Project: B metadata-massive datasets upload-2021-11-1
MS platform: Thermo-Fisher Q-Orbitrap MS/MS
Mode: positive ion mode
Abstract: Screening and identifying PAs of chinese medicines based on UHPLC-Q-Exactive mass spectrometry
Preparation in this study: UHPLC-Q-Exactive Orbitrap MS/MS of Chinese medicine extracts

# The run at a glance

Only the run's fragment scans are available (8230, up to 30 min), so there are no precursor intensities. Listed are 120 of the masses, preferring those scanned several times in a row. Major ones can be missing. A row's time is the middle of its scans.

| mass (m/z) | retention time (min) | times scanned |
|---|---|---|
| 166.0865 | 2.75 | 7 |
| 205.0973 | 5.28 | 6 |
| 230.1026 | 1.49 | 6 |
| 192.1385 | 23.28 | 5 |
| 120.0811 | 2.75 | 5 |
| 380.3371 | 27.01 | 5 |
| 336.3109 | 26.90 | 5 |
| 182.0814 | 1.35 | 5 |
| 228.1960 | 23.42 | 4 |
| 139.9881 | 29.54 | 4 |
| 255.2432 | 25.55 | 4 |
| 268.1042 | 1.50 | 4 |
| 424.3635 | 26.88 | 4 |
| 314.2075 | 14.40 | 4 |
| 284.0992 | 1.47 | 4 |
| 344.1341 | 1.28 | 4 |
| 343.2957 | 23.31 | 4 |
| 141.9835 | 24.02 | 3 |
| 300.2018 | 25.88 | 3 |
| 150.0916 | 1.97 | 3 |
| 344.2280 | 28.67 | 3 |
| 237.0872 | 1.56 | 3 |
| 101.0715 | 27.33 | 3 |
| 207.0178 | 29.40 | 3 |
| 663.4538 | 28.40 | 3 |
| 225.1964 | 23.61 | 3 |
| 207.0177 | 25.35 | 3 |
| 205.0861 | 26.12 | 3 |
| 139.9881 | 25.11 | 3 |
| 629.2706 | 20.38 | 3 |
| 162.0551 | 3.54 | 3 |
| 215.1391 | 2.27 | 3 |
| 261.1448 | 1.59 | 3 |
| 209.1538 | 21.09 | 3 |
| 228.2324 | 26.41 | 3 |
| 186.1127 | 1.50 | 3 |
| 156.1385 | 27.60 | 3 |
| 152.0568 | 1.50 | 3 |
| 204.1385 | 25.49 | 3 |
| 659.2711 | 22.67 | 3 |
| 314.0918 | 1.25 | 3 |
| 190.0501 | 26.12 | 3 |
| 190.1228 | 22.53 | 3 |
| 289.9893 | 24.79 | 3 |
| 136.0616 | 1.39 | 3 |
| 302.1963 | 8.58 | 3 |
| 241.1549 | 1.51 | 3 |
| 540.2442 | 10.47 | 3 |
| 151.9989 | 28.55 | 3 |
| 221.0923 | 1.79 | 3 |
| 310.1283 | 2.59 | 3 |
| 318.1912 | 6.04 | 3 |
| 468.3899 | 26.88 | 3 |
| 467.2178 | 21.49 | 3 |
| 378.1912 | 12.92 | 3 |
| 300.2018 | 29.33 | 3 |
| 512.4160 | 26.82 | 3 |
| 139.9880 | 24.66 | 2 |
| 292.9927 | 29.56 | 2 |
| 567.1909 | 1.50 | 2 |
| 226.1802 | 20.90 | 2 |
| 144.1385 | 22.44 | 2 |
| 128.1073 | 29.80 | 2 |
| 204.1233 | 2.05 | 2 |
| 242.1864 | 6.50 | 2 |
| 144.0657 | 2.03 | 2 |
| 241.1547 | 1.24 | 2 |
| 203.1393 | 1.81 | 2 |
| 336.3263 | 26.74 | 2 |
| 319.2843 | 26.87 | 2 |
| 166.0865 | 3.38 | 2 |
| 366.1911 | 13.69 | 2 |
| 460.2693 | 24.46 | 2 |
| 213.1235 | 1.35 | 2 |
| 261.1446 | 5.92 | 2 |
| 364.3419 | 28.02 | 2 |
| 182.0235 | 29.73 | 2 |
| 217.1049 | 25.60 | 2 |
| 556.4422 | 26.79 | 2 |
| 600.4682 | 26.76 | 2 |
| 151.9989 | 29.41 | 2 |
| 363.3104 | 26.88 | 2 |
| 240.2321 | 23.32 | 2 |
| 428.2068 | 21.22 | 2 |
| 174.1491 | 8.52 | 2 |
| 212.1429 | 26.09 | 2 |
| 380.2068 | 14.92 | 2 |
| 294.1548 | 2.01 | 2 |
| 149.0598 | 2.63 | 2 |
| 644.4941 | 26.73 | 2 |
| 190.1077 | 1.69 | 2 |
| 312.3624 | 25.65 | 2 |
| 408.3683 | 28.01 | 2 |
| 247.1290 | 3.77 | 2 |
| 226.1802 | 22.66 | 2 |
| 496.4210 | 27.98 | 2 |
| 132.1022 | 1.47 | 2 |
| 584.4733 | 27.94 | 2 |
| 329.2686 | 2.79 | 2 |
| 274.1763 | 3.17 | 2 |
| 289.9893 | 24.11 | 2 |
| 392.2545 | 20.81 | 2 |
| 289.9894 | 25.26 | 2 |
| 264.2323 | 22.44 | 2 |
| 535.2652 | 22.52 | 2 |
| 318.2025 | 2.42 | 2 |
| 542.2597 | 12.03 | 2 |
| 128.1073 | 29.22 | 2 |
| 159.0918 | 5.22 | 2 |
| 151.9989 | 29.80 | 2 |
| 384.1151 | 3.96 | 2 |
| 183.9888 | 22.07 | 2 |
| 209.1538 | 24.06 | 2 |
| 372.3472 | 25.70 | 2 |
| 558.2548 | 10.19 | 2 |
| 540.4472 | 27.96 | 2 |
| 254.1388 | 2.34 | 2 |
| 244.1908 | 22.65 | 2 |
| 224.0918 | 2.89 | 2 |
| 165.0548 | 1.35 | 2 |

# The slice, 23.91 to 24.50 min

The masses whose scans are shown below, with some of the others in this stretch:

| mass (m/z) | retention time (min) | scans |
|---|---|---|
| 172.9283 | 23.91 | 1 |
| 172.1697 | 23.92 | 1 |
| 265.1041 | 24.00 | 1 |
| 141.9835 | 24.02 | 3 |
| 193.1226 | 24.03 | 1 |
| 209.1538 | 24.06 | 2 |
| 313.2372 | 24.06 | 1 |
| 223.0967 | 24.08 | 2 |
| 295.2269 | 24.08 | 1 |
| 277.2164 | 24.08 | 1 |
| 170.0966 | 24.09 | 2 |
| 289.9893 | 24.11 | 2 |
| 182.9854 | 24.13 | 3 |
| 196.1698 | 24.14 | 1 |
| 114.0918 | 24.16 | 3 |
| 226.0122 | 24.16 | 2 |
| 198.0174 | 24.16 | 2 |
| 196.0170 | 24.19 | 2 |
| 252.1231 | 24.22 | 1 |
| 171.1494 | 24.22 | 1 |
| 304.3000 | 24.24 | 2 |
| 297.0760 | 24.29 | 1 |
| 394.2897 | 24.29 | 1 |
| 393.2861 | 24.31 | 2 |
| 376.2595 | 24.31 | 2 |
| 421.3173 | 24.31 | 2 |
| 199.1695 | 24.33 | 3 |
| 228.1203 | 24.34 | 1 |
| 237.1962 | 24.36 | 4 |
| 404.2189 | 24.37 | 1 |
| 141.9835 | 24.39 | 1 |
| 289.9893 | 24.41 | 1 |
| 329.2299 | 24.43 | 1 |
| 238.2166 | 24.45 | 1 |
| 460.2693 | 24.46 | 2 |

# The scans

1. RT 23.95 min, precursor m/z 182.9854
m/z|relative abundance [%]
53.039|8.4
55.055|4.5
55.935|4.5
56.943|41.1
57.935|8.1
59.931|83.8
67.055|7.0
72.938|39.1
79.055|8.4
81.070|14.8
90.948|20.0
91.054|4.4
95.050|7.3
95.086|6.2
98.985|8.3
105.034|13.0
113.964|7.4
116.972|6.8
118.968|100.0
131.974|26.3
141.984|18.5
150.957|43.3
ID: Reads as inorganic or metal-containing ion.

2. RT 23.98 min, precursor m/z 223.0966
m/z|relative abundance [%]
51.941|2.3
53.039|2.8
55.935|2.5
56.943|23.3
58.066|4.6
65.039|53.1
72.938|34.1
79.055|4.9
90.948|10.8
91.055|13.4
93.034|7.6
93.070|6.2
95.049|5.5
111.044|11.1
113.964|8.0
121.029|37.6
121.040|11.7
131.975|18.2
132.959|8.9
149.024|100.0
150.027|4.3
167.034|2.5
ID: C12H15O4+; most likely C12H14O4 as [M+H]+. No structure assigned.
Fragment ions:
m/z 149.024 C8H5O3+
m/z 121.029 C7H5O2+
m/z 111.044 C6H7O2+
m/z 95.049 C6H7O+
m/z 93.070 C7H9+
m/z 93.034 C6H5O+
m/z 91.055 C7H7+
m/z 79.055 C6H7+
m/z 65.039 C5H5+

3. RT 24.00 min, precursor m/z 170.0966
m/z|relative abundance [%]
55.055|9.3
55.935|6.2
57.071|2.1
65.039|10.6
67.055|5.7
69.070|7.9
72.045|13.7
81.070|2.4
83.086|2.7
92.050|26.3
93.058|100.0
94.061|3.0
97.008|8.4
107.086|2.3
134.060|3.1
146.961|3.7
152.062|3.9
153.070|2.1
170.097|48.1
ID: Composition C12H12N+; not identified further. Likely class: Benzene and substituted derivatives.
Fragment ions:
m/z 170.097 C12H12N+ (precursor)
m/z 93.058 C6H7N+•
m/z 92.050 C6H6N+
m/z 67.055 C5H7+
m/z 65.039 C5H5+
m/z 55.055 C4H7+

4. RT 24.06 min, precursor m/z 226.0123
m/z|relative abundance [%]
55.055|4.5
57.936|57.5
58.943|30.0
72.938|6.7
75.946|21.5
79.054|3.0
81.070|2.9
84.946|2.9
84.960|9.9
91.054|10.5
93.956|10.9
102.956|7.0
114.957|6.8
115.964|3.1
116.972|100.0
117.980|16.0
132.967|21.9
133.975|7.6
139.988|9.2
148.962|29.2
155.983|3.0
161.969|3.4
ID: Reads as inorganic or metal-containing ion.

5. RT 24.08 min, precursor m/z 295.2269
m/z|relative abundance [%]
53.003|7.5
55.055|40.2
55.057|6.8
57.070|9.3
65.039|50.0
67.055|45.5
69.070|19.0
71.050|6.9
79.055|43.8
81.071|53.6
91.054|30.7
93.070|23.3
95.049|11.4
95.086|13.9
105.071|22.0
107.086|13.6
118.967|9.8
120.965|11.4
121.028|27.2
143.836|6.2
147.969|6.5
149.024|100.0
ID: C18H31O3+; most likely C18H30O3 as [M+H]+. No structure assigned.
Fragment ions:
m/z 121.028 C7H5O2+
m/z 107.086 C8H11+
m/z 105.071 C8H9+
m/z 95.086 C7H11+
m/z 95.049 C6H7O+
m/z 93.070 C7H9+
m/z 91.054 C7H7+
m/z 81.071 C6H9+
m/z 79.055 C6H7+
m/z 71.050 C4H7O+
m/z 69.070 C5H9+
m/z 67.055 C5H7+
m/z 65.039 C5H5+
m/z 57.070 C4H9+
m/z 55.055 C4H7+
m/z 53.003 C3HO+

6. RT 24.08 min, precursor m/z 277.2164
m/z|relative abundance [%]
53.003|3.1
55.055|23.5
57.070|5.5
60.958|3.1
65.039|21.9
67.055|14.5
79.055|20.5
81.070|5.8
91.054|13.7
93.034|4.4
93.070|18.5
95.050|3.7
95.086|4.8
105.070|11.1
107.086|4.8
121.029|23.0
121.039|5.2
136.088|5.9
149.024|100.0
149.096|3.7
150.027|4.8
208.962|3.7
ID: Comes out with scan 5, and together they fit one molecule, C18H30O3, as [M+H]+ there and [M+H-H2O]+ here. The ion is then C18H29O2+.
Fragment ions:
m/z 121.029 C7H5O2+
m/z 107.086 C8H11+
m/z 105.070 C8H9+
m/z 95.086 C7H11+
m/z 93.070 C7H9+
m/z 93.034 C6H5O+
m/z 91.054 C7H7+
m/z 81.070 C6H9+
m/z 79.055 C6H7+
m/z 67.055 C5H7+
m/z 65.039 C5H5+
m/z 57.070 C4H9+
m/z 55.055 C4H7+

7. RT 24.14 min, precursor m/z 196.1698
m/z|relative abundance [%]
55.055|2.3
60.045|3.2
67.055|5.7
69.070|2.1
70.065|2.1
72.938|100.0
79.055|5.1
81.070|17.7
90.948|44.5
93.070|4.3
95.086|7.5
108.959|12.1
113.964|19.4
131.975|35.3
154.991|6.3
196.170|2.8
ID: Tentative composition C12H22NO+. This spectrum alone may not be enough to confirm it. Much of the strong signal is not assigned to this ion.

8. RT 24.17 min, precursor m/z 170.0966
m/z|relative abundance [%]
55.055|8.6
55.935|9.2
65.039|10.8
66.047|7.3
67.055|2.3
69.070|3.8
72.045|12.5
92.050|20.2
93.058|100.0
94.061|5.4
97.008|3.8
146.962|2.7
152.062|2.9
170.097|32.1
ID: Composition C12H12N+; not identified further. Likely class: Benzene and substituted derivatives.
Fragment ions:
m/z 170.097 C12H12N+ (precursor)
m/z 93.058 C6H7N+•
m/z 92.050 C6H6N+
m/z 65.039 C5H5+
m/z 55.055 C4H7+

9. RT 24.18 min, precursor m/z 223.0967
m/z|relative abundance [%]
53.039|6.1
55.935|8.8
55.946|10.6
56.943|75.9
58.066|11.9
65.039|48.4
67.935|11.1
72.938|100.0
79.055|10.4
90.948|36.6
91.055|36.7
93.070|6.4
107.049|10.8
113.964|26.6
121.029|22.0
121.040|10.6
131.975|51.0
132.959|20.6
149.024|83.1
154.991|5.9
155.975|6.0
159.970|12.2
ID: C12H15O4+; most likely C12H14O4 as [M+H]+. No structure assigned. Much of the strong signal is not assigned to this ion.

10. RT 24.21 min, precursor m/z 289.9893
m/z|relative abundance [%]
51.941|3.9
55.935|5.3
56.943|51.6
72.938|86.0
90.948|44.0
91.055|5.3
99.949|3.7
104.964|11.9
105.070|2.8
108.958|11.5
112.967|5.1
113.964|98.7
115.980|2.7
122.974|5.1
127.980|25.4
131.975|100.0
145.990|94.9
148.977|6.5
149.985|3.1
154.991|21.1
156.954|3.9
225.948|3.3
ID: Reads as inorganic or metal-containing ion.

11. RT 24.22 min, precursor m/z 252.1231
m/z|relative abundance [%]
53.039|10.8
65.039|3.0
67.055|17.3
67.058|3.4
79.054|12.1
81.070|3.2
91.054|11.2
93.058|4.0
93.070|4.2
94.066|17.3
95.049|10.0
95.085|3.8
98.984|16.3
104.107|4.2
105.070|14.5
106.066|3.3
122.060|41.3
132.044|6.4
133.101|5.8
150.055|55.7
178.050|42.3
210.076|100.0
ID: C13H18NO4+; most likely C13H17NO4 as [M+H]+. No structure assigned.
Fragment ions:
m/z 210.076 C10H12NO4+
m/z 178.050 C9H8NO3+
m/z 150.055 C8H8NO2+
m/z 133.101 C10H13+
m/z 132.044 C8H6NO+
m/z 122.060 C7H8NO+
m/z 105.070 C8H9+
m/z 104.107 C5H14NO+
m/z 95.049 C6H7O+
m/z 94.066 C6H8N+
m/z 93.070 C7H9+
m/z 91.054 C7H7+
m/z 79.054 C6H7+
m/z 67.055 C5H7+
m/z 53.039 C4H5+

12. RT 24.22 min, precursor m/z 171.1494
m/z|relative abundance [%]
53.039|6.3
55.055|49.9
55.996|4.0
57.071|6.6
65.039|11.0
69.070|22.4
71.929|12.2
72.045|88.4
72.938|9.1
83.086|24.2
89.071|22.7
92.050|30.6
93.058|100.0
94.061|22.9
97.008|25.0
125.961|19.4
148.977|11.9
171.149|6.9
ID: C9H19N2O+; most likely C9H18N2O as [M+H]+. No structure assigned.
Chance of each structure for C9H18N2O [M+H]+:
0.47 3-Cyclohexyl-1,1-dimethylurea, CN(C)C(=O)NC1CCCCC1
0.53 none of these
Fragment ions:
m/z 171.149 C9H19N2O+ (precursor)
m/z 93.058 C6H7N+•
m/z 92.050 C6H6N+
m/z 89.071 C3H9N2O+
m/z 83.086 C6H11+
m/z 72.045 C3H6NO+
m/z 69.070 C5H9+
m/z 65.039 C5H5+
m/z 57.071 C4H9+
m/z 55.055 C4H7+
m/z 53.039 C4H5+

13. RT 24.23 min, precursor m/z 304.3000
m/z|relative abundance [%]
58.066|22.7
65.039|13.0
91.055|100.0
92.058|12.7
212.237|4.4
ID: Benzododecinium, CCCCCCCCCCCC[N+](C)(C)Cc1ccccc1 or a close isomer (C21H38N, [M]+). Likely class: Benzene and substituted derivatives.
Chance of each structure for C21H38N [M]+:
0.47 Benzododecinium, CCCCCCCCCCCC[N+](C)(C)Cc1ccccc1
0.53 none of these
Fragment ions:
m/z 212.237 C14H30N+
m/z 91.055 C7H7+
m/z 65.039 C5H5+
m/z 58.066 C3H8N+

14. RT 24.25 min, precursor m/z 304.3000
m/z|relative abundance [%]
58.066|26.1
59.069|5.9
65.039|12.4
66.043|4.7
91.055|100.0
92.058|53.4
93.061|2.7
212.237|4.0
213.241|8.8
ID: Benzododecinium, CCCCCCCCCCCC[N+](C)(C)Cc1ccccc1 or a close isomer (C21H38N, [M]+). Likely class: Benzene and substituted derivatives.
Fragment ions:
m/z 212.237 C14H30N+
m/z 91.055 C7H7+
m/z 65.039 C5H5+
m/z 58.066 C3H8N+

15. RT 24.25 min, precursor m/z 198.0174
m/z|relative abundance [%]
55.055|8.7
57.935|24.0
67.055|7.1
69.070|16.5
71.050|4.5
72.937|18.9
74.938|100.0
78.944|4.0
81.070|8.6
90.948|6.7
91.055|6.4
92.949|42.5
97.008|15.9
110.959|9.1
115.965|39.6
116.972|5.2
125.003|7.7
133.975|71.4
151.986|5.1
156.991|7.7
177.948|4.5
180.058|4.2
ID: Reads as inorganic or metal-containing ion.

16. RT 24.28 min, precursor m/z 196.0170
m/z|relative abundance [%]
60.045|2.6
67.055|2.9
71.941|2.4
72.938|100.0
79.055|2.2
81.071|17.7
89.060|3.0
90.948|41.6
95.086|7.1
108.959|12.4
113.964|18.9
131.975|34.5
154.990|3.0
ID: Reads as inorganic or metal-containing ion.

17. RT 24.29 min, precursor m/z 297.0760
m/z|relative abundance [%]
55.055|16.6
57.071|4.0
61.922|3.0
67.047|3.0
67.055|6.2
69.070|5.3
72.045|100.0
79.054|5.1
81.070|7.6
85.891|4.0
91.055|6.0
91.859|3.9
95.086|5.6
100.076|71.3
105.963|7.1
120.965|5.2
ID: Low-mass fragments fit 100.076 C5H10NO+, 95.086 C7H11+, 91.055 C7H7+, 81.070 C6H9+, 79.054 C6H7+, 69.070 C5H9+, 67.055 C5H7+, 55.055 C4H7+.

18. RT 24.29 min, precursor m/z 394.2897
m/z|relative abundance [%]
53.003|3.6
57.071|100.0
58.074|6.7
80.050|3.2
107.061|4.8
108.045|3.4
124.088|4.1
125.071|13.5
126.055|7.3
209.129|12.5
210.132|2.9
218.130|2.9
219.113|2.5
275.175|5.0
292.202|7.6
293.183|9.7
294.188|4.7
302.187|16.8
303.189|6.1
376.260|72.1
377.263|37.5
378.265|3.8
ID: Tentative composition C21H37N4O3+. What was isolated is the M+1 isotope of that ion.

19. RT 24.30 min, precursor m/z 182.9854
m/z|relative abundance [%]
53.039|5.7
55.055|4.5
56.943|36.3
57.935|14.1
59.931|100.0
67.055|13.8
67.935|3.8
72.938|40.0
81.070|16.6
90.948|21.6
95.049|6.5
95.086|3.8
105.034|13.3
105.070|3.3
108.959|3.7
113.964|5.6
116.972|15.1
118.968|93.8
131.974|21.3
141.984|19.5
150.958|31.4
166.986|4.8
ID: Reads as inorganic or metal-containing ion.

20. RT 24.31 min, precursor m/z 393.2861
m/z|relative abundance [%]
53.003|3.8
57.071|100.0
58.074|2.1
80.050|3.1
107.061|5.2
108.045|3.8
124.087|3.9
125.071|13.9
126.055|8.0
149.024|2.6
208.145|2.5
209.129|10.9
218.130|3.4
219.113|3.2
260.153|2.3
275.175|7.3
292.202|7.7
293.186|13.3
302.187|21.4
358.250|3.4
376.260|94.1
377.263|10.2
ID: Tentatively CC(C)(C)C(=O)Nc1cc(NC(=O)C(C)(C)C)cc(NC(=O)C(C)(C)C)c1 (C21H33N3O3, [M+NH4]+).
Chance of each structure for C21H33N3O3 [M+NH4]+:
0.69 CC(C)(C)C(=O)Nc1cc(NC(=O)C(C)(C)C)cc(NC(=O)C(C)(C)C)c1
0.03 CC(C)CC(=O)Nc1cc(NC(=O)C(C)(C)C)cc(NC(=O)C(C)(C)C)c1
0.28 none of these
Fragment ions:
m/z 376.260 C21H34N3O3+
m/z 292.202 C16H26N3O2+
m/z 275.175 C16H23N2O2+
m/z 209.129 C11H17N2O2+
m/z 126.055 C6H8NO2+
m/z 125.071 C6H9N2O+
m/z 107.061 C6H7N2+
m/z 57.071 C4H9+

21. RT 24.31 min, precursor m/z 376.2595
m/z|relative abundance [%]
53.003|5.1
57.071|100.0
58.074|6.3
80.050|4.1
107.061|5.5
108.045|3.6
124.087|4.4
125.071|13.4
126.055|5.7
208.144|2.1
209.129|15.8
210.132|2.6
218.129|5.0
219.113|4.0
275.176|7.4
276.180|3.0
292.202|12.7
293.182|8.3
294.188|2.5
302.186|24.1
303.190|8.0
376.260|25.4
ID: Comes out with scan 20, and the two masses fit one molecule, C21H33N3O3, as [M+NH4]+ there and [M+H]+ here. Likely CC(C)(C)C(=O)Nc1cc(NC(=O)C(C)(C)C)cc(NC(=O)C(C)(C)C)c1 (C21H33N3O3, [M+H]+). Likely class: Benzene and substituted derivatives.
Chance of each structure for C21H33N3O3 [M+H]+:
0.73 CC(C)(C)C(=O)Nc1cc(NC(=O)C(C)(C)C)cc(NC(=O)C(C)(C)C)c1
0.27 none of these
Fragment ions:
m/z 376.260 C21H34N3O3+ (precursor)
m/z 302.186 C17H24N3O2+
m/z 292.202 C16H26N3O2+ (*Nc1cc(NC(=O)C(C)(C)C)cc(NC(=O)C(C)(C)C)c1)
m/z 275.176 C16H23N2O2+ (*c1cc(NC(=O)C(C)(C)C)cc(NC(=O)C(C)(C)C)c1)
m/z 218.129 C12H16N3O+
m/z 209.129 C11H17N2O2+
m/z 126.055 C6H8NO2+
m/z 125.071 C6H9N2O+
m/z 124.087 C6H10N3+
m/z 107.061 C6H7N2+
m/z 80.050 C5H6N+
m/z 57.071 C4H9+ (*C(C)(C)C)
m/z 53.003 C3HO+

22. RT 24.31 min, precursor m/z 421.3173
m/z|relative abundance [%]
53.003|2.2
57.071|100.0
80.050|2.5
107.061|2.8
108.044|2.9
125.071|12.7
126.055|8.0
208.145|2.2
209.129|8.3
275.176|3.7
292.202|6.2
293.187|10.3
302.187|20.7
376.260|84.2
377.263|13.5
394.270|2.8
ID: Tentative composition C23H41N4O3+.
Fragment ions:
m/z 376.260 C21H34N3O3+
m/z 293.187 C16H25N2O3+
m/z 292.202 C16H26N3O2+
m/z 209.129 C11H17N2O2+
m/z 126.055 C6H8NO2+
m/z 125.071 C6H9N2O+
m/z 57.071 C4H9+

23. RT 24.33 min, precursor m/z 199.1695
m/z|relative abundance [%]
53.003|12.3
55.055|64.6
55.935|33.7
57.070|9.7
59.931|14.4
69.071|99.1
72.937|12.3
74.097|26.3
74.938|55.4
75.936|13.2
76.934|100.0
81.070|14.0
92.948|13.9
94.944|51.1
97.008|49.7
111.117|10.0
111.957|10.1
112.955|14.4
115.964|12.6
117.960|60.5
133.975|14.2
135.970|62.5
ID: C12H23O2+; most likely C12H22O2 as [M+H]+. No structure assigned. Much of the strong signal is not assigned to this ion.

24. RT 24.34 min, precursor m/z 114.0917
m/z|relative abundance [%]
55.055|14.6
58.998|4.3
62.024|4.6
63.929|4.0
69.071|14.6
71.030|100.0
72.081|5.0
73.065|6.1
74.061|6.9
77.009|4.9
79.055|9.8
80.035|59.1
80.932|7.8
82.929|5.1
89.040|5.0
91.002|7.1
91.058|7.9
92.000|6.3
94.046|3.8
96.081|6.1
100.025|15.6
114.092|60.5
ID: Composition C6H12NO+; not identified further. A better scan would help confirm this. Much of the strong signal is not assigned to this ion.

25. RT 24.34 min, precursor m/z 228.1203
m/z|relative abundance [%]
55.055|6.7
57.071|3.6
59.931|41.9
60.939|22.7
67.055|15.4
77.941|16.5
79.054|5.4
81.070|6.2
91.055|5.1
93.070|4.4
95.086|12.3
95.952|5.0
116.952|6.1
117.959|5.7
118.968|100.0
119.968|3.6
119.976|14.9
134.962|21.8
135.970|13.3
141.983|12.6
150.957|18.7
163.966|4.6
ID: Unassigned.

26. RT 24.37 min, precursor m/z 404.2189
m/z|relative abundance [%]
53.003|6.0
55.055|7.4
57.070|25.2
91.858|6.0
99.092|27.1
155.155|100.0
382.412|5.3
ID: Tentative formulas, best first: C22H34N3S2+, score 0.37. Low-mass fragments fit 155.155 C9H19N2+, 99.092 C5H11N2+, 57.070 C4H9+, 55.055 C4H7+.

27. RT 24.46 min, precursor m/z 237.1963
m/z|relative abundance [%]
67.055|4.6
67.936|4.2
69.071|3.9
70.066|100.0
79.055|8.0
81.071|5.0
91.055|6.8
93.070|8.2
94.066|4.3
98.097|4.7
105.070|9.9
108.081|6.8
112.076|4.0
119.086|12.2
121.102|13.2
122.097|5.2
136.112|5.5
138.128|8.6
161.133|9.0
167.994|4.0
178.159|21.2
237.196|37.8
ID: C14H25N2O+; most likely C14H24N2O as [M+H]+. No structure assigned.
Fragment ions:
m/z 237.196 C14H25N2O+ (precursor)
m/z 178.159 C12H20N+
m/z 161.133 C12H17+
m/z 138.128 C9H16N+
m/z 136.112 C9H14N+
m/z 122.097 C8H12N+
m/z 121.102 C9H13+
m/z 119.086 C9H11+
m/z 108.081 C7H10N+
m/z 105.070 C8H9+
m/z 98.097 C6H12N+
m/z 94.066 C6H8N+
m/z 93.070 C7H9+
m/z 91.055 C7H7+
m/z 81.071 C6H9+
m/z 79.055 C6H7+
m/z 70.066 C4H8N+
m/z 67.055 C5H7+

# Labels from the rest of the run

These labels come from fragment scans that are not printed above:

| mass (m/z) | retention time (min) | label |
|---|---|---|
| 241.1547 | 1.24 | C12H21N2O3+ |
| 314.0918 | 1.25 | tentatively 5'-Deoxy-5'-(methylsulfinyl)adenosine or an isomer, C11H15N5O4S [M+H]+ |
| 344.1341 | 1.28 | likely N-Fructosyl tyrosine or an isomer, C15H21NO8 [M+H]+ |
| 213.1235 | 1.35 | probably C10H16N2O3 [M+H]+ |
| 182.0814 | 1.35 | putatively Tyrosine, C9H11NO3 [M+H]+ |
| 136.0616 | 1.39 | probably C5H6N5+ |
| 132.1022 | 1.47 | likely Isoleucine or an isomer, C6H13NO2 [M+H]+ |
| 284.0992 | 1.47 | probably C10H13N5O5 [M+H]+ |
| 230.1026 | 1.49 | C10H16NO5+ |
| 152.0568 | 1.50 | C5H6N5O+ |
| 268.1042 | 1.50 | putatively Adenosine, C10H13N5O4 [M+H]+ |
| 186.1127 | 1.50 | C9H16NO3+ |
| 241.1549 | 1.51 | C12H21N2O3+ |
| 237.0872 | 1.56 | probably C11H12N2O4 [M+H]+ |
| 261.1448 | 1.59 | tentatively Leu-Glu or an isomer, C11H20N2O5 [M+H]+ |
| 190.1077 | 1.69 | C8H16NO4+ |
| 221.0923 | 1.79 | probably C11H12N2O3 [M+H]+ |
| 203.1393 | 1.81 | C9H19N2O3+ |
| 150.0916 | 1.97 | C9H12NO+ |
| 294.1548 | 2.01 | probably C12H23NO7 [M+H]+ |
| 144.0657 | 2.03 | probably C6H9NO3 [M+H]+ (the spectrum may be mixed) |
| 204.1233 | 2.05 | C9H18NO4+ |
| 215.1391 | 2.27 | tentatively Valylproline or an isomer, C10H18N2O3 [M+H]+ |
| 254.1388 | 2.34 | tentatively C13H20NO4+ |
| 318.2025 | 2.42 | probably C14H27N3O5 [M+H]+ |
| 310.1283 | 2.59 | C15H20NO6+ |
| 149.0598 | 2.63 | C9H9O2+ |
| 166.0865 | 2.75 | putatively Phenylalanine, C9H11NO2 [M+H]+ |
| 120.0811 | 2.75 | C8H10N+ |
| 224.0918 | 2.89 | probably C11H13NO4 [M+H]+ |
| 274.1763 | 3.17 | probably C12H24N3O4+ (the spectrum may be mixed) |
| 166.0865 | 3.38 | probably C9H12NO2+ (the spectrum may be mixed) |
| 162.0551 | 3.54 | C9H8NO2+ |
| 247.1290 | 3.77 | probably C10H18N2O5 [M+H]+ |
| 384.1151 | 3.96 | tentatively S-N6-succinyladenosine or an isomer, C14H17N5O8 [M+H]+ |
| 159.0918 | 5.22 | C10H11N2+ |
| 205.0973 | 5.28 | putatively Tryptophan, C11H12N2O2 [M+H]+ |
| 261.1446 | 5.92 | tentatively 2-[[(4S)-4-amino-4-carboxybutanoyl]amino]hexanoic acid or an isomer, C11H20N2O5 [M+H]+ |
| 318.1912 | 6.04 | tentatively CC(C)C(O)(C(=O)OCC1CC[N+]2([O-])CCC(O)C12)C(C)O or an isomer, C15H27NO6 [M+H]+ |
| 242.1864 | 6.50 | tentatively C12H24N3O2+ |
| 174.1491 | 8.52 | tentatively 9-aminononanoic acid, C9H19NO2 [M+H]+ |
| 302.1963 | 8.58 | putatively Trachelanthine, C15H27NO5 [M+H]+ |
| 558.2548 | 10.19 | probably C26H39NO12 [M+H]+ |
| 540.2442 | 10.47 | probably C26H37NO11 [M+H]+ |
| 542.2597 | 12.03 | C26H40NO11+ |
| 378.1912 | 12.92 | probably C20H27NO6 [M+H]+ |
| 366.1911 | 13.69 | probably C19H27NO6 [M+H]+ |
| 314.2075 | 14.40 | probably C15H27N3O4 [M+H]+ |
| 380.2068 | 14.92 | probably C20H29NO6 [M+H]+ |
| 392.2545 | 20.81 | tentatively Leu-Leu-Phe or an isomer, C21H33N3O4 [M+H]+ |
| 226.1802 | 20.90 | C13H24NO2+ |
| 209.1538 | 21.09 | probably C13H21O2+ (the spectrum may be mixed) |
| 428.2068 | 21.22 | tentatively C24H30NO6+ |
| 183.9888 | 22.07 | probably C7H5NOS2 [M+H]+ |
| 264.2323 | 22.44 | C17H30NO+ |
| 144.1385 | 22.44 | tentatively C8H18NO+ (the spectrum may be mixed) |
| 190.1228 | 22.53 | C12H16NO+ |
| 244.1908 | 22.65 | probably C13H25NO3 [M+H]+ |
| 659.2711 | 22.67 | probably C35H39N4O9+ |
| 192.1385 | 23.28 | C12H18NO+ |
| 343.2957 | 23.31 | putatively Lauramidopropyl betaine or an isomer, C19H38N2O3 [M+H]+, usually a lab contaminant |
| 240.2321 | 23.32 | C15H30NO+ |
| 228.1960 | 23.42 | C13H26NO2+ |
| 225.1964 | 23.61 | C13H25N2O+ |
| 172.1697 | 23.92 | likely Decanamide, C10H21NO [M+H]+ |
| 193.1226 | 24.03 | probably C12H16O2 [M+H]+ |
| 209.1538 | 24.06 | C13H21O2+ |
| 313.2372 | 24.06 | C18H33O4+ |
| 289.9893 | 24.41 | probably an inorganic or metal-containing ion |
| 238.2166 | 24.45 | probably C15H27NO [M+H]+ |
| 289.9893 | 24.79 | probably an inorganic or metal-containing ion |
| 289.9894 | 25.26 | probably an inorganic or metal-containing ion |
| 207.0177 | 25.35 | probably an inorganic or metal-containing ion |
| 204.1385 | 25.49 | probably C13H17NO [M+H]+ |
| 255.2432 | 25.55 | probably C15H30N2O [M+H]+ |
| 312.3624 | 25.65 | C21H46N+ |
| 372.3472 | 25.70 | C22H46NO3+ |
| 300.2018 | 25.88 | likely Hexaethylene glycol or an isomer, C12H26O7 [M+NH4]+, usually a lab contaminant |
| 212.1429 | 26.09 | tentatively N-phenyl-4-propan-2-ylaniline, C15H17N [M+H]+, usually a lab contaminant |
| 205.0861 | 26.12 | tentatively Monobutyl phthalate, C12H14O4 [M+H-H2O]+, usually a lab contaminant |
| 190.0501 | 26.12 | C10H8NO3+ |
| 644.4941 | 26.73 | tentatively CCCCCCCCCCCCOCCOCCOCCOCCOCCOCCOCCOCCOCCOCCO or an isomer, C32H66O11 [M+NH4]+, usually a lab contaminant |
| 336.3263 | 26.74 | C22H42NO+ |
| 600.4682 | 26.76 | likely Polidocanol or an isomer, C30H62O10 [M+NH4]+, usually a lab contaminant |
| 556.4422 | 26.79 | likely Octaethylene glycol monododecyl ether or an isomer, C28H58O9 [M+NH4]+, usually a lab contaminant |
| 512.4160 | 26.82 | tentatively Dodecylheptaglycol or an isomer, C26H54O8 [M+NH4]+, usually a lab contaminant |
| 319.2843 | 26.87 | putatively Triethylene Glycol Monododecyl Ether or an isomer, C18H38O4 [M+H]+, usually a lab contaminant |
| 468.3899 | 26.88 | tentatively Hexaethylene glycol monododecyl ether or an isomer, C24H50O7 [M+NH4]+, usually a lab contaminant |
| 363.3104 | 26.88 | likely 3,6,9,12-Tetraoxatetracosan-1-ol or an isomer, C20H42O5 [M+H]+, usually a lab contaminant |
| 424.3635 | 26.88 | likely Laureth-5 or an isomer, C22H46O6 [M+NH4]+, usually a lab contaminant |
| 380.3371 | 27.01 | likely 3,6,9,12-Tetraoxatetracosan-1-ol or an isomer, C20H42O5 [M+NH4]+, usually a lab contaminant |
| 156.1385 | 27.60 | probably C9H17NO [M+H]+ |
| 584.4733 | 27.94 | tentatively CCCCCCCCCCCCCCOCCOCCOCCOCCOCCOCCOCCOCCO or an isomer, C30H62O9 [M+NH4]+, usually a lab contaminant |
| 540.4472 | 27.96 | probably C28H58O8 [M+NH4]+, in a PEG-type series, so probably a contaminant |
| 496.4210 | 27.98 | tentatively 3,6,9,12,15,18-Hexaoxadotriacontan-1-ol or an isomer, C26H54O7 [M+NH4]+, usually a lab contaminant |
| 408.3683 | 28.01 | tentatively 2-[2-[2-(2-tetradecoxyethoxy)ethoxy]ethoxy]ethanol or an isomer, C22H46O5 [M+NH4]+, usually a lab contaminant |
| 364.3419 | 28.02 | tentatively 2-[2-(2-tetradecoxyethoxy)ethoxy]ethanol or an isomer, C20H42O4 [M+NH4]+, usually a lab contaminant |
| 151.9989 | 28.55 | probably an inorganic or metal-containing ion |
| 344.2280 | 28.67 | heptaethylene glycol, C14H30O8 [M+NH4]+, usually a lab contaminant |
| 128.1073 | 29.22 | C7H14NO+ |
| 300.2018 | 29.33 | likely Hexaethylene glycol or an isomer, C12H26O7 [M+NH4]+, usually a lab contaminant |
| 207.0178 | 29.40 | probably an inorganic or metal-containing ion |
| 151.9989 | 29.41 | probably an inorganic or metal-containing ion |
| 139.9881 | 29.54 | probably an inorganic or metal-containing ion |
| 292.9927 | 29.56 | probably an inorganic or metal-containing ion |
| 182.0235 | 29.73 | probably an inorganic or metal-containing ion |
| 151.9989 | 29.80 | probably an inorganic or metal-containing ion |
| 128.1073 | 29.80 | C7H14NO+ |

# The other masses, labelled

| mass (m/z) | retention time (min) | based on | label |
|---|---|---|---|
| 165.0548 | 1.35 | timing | probably [M+H-NH3]+ of the molecule that gives 182.0814 (putatively Tyrosine) |
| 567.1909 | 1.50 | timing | probably [2M+H]+ of the molecule that gives 284.0992 (C10H13N5O5) |
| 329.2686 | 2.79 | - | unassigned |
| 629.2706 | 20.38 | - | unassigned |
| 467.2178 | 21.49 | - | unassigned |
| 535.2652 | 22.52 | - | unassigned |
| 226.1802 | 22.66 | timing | probably [M+H-H2O]+ of the molecule that gives 244.1908 (C13H25NO3) |
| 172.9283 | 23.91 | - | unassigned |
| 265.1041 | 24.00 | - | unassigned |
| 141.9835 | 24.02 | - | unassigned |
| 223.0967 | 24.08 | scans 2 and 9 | probably C12H14O4 [M+H]+ |
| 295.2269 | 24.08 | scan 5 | probably C18H30O3 [M+H]+ |
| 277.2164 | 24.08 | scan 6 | C18H29O2+ |
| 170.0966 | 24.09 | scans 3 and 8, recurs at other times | C12H12N+ (perhaps background, or a peak's tail) |
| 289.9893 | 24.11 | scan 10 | probably an inorganic or metal-containing ion |
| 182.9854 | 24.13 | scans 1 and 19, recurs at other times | probably an inorganic or metal-containing ion (perhaps background, or a peak's tail) |
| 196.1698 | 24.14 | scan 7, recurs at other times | tentatively C12H22NO+ (the spectrum may be mixed) (perhaps background, or a peak's tail) |
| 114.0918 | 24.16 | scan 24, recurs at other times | probably C6H12NO+ (the spectrum may be mixed) (perhaps background, or a peak's tail) |
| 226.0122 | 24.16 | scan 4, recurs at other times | probably an inorganic or metal-containing ion (perhaps background, or a peak's tail) |
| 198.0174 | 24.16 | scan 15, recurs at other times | probably an inorganic or metal-containing ion (perhaps background, or a peak's tail) |
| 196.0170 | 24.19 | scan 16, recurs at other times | probably an inorganic or metal-containing ion (perhaps background, or a peak's tail) |
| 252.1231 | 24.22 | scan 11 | probably C13H17NO4 [M+H]+ |
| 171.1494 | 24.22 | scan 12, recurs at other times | probably C9H18N2O [M+H]+ (perhaps background, or a peak's tail) |
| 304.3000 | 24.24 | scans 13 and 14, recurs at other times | Benzododecinium or an isomer, C21H38N [M]+, usually a lab contaminant (perhaps background, or a peak's tail) |
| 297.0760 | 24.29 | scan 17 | unassigned |
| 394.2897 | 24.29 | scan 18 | perhaps an isotope peak of C21H37N4O3+ |
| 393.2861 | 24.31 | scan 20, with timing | probably [M+NH4]+ of the molecule that gives 376.2595 (C21H33N3O3), usually a lab contaminant |
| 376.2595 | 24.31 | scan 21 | likely CC(C)(C)C(=O)Nc1cc(NC(=O)C(C)(C)C)cc(NC(=O)C(C)(C)C)c1, C21H33N3O3 [M+H]+, usually a lab contaminant |
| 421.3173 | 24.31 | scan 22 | tentatively C23H41N4O3+ |
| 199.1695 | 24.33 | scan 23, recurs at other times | probably C12H22O2 [M+H]+ (the spectrum may be mixed) (perhaps background, or a peak's tail) |
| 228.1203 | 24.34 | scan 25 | unassigned |
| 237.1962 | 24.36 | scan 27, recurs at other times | probably C14H24N2O [M+H]+ (perhaps background, or a peak's tail) |
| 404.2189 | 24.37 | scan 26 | unassigned |
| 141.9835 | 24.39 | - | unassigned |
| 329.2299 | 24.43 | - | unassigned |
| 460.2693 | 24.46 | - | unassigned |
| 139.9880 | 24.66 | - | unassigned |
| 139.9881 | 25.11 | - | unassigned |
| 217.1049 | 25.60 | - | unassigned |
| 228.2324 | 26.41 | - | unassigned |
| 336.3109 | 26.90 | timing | probably [M+NH4]+ of the molecule that gives 319.2843 (putatively Triethylene Glycol Monododecyl Ether or an isomer), usually a lab contaminant |
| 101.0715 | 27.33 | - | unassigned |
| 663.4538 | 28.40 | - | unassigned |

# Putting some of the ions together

- At 1.35 min, 2 masses probably come from one molecule, putatively Tyrosine (C9H11NO3): 182.0814 [M+H]+ and 165.0548 [M+H-NH3]+.
- At 1.47 min, 2 masses probably come from one molecule, C10H13N5O5: 284.0992 [M+H]+ and 567.1909 [2M+H]+.
- At 22.65 min, 2 masses probably come from one molecule, C13H25NO3: 244.1908 [M+H]+ and 226.1802 [M+H-H2O]+.
- At 24.31 min, 2 masses probably come from one molecule, likely CC(C)(C)C(=O)Nc1cc(NC(=O)C(C)(C)C)cc(NC(=O)C(C)(C)C)c1 (C21H33N3O3), usually a lab contaminant: 376.2595 [M+H]+ and 393.2861 [M+NH4]+.
- At 26.87 min, 2 masses probably come from one molecule, putatively Triethylene Glycol Monododecyl Ether or an isomer (C18H38O4), usually a lab contaminant: 319.2843 [M+H]+ and 336.3109 [M+NH4]+.